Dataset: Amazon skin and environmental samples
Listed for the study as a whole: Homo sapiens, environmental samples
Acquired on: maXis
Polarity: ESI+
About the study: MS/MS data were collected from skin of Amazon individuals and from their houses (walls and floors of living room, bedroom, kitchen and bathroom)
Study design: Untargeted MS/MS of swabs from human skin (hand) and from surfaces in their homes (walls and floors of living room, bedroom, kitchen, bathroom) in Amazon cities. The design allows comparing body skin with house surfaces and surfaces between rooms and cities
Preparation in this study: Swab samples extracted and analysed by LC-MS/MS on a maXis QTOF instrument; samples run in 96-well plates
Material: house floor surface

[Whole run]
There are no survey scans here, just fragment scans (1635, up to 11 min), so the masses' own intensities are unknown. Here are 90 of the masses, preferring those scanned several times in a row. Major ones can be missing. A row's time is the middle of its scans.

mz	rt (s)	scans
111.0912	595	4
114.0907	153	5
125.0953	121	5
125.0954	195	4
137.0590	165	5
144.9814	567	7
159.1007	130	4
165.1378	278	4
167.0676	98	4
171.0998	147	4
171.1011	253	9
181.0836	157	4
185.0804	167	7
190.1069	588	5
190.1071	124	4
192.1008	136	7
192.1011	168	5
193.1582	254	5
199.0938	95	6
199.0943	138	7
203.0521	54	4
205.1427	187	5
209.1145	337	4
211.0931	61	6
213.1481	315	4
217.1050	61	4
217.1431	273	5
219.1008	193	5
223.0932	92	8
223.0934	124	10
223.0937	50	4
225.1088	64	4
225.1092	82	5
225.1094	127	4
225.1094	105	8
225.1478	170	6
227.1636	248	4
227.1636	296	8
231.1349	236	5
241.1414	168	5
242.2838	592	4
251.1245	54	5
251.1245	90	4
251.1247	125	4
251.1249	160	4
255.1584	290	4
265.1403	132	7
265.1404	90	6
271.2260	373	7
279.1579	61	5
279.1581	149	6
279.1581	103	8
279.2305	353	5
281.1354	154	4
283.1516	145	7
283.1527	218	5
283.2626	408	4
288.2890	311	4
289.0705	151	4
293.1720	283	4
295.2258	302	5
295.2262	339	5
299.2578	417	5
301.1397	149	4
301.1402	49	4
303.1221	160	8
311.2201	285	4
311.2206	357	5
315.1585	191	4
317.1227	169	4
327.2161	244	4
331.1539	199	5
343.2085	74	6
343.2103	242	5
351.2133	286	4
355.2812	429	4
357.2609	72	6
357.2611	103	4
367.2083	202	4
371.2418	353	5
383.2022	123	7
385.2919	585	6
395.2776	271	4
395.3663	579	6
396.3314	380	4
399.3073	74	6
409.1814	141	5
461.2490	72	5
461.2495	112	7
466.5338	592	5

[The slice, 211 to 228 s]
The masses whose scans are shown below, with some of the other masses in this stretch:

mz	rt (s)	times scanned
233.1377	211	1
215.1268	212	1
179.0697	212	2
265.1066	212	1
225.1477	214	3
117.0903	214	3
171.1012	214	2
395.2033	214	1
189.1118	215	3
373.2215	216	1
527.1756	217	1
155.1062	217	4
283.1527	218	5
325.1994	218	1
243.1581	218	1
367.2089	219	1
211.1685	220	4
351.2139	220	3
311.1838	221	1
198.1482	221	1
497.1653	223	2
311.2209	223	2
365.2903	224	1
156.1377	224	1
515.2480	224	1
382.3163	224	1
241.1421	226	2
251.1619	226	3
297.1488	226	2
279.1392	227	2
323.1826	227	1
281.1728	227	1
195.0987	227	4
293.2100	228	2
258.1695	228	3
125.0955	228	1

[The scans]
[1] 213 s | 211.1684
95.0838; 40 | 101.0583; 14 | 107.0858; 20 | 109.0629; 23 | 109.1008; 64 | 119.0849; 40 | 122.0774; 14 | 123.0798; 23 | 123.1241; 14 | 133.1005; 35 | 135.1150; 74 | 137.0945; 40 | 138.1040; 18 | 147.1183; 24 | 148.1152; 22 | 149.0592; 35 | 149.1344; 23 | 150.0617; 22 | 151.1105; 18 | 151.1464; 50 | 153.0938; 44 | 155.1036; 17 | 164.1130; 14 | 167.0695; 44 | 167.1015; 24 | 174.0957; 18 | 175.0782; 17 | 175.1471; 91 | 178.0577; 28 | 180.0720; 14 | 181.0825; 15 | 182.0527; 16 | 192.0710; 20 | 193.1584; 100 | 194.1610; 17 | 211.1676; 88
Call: Ion formula probably C13H23O2+.

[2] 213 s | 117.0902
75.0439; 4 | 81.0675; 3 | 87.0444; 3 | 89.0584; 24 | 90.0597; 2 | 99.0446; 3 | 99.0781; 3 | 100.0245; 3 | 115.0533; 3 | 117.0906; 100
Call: Precursor loses C2H4 to 89.0584, C3H6 to 75.0439. Low-mass fragments fit 87.0444 C4H7O2+, 75.0439 C3H7O2+. Formula: undetermined. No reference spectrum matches.

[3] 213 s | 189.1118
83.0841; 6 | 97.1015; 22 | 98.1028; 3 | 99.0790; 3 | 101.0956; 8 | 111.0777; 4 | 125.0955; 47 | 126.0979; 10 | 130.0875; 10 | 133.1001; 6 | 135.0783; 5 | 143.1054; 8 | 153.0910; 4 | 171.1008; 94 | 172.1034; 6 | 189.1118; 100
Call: Composition C9H17O4+; not identified further. A better scan would help confirm this. Confidence 0.98.
Assigned peaks: m/z 189.1118 C9H17O4+ precursor | m/z 171.1008 C9H15O3+ (loss of H2O) | m/z 153.0910 C9H13O2+ (loss of 2 H2O) | m/z 125.0955 C8H13O+ (loss of CH2O2 + H2O) | m/z 101.0956 C6H13O+ (loss of C3H4O3) | m/z 97.1015 C7H13+ (loss of C2H4O4)
Possible structures for C9H16O4 [M+H]+ (probability): Azelaic acid, O=C(O)CCCCCCCC(=O)O (0.21) | none of these (0.79)

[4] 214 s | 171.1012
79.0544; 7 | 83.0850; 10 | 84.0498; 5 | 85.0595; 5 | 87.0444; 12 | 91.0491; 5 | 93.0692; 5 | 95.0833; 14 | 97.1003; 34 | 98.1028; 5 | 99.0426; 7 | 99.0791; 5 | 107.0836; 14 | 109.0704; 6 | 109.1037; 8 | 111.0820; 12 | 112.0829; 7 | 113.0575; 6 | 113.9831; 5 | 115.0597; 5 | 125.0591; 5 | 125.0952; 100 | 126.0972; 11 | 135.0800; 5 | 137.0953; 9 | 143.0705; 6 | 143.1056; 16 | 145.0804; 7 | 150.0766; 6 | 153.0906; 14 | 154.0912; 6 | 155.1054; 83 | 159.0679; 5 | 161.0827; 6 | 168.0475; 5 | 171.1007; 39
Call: Composition C9H15O3+; not identified further. A better scan would help confirm this. Confidence 0.98.
Assigned peaks: m/z 171.1007 C9H15O3+ precursor | m/z 153.0906 C9H13O2+ (loss of H2O) | m/z 143.0705 C7H11O3+ (loss of C2H4) | m/z 135.0800 C9H11O+ (loss of 2 H2O) | m/z 125.0952 C8H13O+ (loss of CH2O2) | m/z 125.0591 C7H9O2+ (loss of C2H6O) | m/z 97.1003 C7H13+ (loss of C2H2O3) | m/z 93.0692 C7H9+ (loss of C2H6O3) | m/z 87.0444 C4H7O2+ (loss of C5H8O) | m/z 83.0850 C6H11+ (loss of C3H4O3) | m/z 79.0544 C6H7+ (loss of C3H8O3)

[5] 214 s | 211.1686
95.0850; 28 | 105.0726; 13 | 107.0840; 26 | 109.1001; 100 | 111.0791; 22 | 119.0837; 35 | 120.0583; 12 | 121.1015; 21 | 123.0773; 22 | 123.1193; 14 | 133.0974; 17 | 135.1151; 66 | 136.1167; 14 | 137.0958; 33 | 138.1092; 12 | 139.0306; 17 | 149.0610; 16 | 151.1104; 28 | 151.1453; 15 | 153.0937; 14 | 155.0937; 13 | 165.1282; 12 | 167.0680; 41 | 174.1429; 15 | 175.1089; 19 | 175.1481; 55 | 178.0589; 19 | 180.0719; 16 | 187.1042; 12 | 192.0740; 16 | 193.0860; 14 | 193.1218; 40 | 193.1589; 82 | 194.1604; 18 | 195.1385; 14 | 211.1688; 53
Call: Composition C13H23O2+; not identified further. A better scan would help confirm this.

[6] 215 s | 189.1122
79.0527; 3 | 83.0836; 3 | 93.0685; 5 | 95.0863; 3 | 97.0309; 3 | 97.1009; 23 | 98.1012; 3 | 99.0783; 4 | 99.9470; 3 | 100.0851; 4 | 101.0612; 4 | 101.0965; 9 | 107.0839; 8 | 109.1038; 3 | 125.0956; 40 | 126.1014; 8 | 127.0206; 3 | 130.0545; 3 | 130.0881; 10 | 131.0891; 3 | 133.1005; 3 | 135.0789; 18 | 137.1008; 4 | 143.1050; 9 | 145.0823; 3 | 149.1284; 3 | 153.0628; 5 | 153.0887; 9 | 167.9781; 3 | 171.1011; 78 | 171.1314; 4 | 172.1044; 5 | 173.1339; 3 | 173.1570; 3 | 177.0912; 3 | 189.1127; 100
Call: Composition C9H17O4+; not identified further. A better scan would help confirm this. Confidence 0.98.
Assigned peaks: m/z 189.1127 C9H17O4+ precursor | m/z 171.1011 C9H15O3+ (loss of H2O) | m/z 125.0956 C8H13O+ (loss of CH2O2 + H2O) | m/z 101.0965 C6H13O+ (loss of C3H4O3) | m/z 97.1009 C7H13+ (loss of C2H4O4)
Possible structures for C9H16O4 [M+H]+ (probability): Azelaic acid, O=C(O)CCCCCCCC(=O)O (0.21) | none of these (0.79)

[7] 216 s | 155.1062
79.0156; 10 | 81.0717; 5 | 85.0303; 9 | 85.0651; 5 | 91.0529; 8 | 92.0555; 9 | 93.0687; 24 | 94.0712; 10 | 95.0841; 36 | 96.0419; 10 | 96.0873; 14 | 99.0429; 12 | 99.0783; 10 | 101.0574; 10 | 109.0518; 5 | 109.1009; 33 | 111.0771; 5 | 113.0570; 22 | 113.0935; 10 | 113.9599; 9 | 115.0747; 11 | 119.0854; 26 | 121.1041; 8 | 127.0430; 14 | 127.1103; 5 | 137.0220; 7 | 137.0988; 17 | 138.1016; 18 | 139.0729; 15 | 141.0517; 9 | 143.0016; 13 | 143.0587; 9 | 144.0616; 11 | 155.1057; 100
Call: Composition C9H15O2+; not identified further.

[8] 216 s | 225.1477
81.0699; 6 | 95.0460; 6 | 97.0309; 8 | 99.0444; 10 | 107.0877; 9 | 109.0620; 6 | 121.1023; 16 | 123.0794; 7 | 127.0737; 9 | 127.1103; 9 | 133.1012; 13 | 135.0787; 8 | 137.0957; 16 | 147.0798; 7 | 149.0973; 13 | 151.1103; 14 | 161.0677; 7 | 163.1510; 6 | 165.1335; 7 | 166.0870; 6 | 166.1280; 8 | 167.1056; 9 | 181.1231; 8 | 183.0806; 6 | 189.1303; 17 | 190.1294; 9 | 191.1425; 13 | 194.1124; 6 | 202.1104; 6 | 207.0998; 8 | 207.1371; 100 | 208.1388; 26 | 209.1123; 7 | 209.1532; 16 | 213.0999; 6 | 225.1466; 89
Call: Precursor loses H2O to 207.1371. Tentative formulas, best first: C13H21O3+ 0.74. Under C13H21O3+: peaks explained: 207.1371 C13H19O2+, 181.1231 C11H17O2+, 167.1056 C10H15O2+, 147.0798 C10H11O+, 137.0957 C9H13O+, 133.1012 C10H13+, 123.0794 C8H11O+, 99.0444 C5H7O2+, 81.0699 C6H9+. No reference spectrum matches.

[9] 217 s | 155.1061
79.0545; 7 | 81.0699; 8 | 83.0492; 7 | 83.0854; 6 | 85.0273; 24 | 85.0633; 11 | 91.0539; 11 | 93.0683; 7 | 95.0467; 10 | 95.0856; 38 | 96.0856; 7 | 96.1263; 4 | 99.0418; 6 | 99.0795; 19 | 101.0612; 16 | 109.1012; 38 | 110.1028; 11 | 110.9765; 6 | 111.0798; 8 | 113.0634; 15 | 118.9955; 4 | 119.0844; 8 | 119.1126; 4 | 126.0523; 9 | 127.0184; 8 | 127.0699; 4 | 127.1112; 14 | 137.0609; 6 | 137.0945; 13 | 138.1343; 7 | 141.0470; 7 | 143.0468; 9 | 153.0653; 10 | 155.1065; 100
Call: Composition C9H15O2+; not identified further. A better scan would help confirm this.

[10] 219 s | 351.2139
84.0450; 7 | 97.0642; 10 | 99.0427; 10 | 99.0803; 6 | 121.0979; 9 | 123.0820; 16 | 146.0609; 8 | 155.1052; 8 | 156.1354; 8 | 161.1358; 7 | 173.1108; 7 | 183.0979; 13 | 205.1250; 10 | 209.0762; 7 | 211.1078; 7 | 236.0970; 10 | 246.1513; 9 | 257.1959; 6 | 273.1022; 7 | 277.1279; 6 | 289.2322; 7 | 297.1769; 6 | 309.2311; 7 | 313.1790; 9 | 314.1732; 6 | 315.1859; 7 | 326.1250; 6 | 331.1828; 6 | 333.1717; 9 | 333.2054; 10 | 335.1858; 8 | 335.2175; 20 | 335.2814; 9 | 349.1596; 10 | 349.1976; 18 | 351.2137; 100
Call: Ion formula probably C18H32NaO5+. Another ion of the same compound would help confirm this.

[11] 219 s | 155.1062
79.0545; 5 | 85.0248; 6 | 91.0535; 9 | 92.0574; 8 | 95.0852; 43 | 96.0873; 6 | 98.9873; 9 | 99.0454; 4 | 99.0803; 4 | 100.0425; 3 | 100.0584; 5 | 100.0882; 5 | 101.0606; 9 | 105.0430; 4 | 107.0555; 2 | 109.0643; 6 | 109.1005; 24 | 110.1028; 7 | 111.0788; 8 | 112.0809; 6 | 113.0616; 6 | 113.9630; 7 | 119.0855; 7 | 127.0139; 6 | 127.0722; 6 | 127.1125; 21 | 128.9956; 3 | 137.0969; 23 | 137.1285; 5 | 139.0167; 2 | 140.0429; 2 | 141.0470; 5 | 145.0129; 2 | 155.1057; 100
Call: Likely formula C9H14O2 ([M+H]+, ion C9H15O2+). Confidence 0.90. Class: Lactones.
Assigned peaks: m/z 155.1057 C9H15O2+ precursor | m/z 137.0969 C9H13O+ (loss of H2O) | m/z 127.1125 C8H15O+ (loss of CO) | m/z 119.0855 C9H11+ (loss of 2 H2O) | m/z 109.1005 C8H13+ (loss of CH2O2) | m/z 109.0643 C7H9O+ (loss of C2H6O) | m/z 101.0606 C5H9O2+ (loss of C4H6) | m/z 99.0803 C6H11O+ (loss of C3H4O) | m/z 95.0852 C7H11+ (loss of C2H4O2) | m/z 91.0535 C7H7+ | m/z 79.0545 C6H7+ (loss of C3H8O2)
Possible structures for C9H14O2 [M+H]+ (probability): 5-pent-1-enyloxolan-2-one, CCCC=CC1CCC(=O)O1 (0.15) | 5-(3-methylbut-1-enyl)oxolan-2-one, CC(C)C=CC1CCC(=O)O1 (0.03) | none of these (0.82)

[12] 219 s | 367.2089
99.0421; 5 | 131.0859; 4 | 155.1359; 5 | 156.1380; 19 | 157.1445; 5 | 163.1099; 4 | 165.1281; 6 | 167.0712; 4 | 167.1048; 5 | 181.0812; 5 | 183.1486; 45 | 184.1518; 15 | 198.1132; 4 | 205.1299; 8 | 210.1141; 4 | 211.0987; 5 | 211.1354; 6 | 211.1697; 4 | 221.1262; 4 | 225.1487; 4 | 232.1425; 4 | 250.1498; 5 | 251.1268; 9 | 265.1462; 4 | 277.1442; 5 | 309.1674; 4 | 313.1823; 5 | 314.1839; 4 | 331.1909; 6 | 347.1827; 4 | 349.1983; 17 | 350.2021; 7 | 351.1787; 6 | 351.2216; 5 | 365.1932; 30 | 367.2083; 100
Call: Precursor loses H2O to 349.1983. Low-mass fragments fit 167.0712 C9H11O3+, 165.1281 C11H17O+, 131.0859 C10H11+. Formula: undetermined. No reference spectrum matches.

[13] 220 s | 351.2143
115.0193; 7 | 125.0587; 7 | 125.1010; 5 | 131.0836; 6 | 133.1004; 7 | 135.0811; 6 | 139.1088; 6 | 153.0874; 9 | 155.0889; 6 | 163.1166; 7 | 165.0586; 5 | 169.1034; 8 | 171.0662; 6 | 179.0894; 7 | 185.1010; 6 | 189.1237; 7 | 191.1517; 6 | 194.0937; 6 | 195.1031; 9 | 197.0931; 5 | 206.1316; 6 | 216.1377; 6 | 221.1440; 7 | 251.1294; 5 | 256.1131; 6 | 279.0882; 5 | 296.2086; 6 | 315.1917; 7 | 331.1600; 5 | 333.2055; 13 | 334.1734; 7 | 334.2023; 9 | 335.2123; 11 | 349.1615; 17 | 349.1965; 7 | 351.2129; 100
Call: Ion formula probably C18H32NaO5+. This spectrum alone may not be enough to confirm it.

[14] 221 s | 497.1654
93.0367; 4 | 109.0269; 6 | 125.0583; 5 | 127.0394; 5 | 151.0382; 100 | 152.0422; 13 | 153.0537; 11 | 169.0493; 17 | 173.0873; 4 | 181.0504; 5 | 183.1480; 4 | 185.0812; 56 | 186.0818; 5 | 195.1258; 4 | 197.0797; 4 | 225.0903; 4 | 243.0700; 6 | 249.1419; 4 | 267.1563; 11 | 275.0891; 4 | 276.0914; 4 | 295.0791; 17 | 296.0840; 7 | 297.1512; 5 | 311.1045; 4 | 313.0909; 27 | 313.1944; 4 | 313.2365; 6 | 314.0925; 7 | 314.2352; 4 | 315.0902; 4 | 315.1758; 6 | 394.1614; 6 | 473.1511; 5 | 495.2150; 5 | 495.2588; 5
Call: Tentatively COc1cc(C(=O)OCC2OC(Oc3cc(OC)c(OC)c(OC)c3)C(O)C(O)C2O)ccc1O or a related isomer (C23H28O12, [M+H]+). Confidence 0.52.
Assigned peaks: m/z 315.0902 C10H19O11+ (loss of C13H10O) | m/z 313.0909 C14H17O8+ (loss of C9H12O4) | m/z 243.0700 C7H15O9+ | m/z 225.0903 C15H13O2+ | m/z 197.0797 C10H13O4+ | m/z 185.0812 C9H13O4+ | m/z 181.0504 C9H9O4+ | m/z 169.0493 C8H9O4+ | m/z 153.0537 C8H9O3+ | m/z 151.0382 C8H7O3+ | m/z 127.0394 C6H7O3+
Possible structures for C23H28O12 [M+H]+ (probability): COc1cc(C(=O)OCC2OC(Oc3cc(OC)c(OC)c(OC)c3)C(O)C(O)C2O)ccc1O (0.35) | none of these (0.65)

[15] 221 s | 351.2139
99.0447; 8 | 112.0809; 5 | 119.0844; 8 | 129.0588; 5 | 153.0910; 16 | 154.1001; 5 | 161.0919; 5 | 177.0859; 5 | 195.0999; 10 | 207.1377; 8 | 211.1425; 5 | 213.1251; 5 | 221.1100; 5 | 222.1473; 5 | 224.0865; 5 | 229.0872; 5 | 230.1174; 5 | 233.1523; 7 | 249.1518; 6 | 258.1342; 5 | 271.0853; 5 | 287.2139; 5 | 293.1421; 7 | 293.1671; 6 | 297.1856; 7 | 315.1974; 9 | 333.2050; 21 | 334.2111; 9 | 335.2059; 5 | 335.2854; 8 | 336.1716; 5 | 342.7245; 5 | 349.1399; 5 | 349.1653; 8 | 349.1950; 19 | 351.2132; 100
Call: Ion formula probably C18H32NaO5+. This spectrum alone may not be enough to confirm it.

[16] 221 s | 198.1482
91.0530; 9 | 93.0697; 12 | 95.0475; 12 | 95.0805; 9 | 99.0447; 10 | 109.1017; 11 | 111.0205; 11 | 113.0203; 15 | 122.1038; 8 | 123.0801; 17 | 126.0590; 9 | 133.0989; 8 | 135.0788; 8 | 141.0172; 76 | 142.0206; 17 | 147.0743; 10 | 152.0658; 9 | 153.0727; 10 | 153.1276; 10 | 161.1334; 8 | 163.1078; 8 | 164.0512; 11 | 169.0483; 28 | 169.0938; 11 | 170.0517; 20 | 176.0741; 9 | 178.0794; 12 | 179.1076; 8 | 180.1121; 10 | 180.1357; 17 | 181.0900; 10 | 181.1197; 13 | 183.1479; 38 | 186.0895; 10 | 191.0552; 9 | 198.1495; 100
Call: Ion formula probably C11H20NO2+.

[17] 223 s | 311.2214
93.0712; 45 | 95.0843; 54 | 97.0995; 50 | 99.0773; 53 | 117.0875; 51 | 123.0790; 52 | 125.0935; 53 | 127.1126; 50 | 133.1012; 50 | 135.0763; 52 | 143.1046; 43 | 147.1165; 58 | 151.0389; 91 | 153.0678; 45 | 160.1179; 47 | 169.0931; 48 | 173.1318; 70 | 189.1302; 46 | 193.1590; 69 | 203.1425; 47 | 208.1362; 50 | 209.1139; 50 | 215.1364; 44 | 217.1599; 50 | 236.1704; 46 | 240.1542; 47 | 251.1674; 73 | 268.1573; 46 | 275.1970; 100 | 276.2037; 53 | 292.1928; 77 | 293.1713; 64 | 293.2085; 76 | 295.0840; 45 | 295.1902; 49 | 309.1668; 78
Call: Ion formula probably C18H31O4+. Some main peaks are unassigned, so the spectrum may be mixed.

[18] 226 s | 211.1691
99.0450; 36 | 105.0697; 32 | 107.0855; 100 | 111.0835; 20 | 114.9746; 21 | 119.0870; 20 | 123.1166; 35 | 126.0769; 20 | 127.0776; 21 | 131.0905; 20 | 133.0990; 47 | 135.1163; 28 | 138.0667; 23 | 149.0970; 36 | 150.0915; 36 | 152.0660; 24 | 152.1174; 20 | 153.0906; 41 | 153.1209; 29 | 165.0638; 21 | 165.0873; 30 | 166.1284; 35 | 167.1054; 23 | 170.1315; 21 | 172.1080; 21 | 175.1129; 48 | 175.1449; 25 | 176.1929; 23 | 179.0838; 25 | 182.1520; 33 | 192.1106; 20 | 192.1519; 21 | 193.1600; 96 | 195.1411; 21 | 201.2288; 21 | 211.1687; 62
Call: Composition C13H23O2+; not identified further.

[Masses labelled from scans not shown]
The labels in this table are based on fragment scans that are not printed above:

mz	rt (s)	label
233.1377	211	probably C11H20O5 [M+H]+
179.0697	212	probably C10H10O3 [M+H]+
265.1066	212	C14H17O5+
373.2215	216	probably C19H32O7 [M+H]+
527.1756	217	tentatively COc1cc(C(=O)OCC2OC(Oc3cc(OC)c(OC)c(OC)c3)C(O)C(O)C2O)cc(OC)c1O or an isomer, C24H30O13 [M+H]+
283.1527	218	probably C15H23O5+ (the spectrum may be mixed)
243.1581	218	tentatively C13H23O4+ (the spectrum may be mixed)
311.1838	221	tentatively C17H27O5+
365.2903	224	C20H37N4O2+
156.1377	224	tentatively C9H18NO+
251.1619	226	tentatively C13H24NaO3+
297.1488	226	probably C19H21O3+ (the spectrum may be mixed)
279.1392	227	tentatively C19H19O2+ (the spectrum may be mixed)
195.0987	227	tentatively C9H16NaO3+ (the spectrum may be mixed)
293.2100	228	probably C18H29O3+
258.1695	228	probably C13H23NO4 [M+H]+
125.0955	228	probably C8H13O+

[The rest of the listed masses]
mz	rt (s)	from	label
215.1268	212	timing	probably [M+H-H2O]+ of the molecule that gives 233.1377 (C11H20O5)
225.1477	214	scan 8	unlabelled
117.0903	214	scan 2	unlabelled
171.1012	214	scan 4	probably C9H15O3+
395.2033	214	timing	probably [M+Na]+ of the molecule that gives 373.2215 (C19H32O7)
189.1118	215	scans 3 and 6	probably C9H17O4+
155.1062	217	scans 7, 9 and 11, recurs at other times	probably C9H14O2 [M+H]+ (perhaps background, or a peak's tail)
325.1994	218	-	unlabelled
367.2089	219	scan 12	unlabelled
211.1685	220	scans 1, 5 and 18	tentatively C13H23O2+
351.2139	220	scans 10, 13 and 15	tentatively C18H32NaO5+
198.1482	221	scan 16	tentatively C11H20NO2+
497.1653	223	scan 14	tentatively COc1cc(C(=O)OCC2OC(Oc3cc(OC)c(OC)c(OC)c3)C(O)C(O)C2O)ccc1O or an isomer, C23H28O12 [M+H]+
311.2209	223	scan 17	tentatively C18H31O4+ (the spectrum may be mixed)
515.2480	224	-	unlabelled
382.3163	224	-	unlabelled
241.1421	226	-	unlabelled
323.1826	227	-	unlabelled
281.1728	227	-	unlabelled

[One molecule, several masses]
- At 211 s, 2 masses probably come from one molecule, C11H20O5: 233.1377 [M+H]+ and 215.1268 [M+H-H2O]+.
- At 216 s, 2 masses probably come from one molecule, C19H32O7: 373.2215 [M+H]+ and 395.2033 [M+Na]+.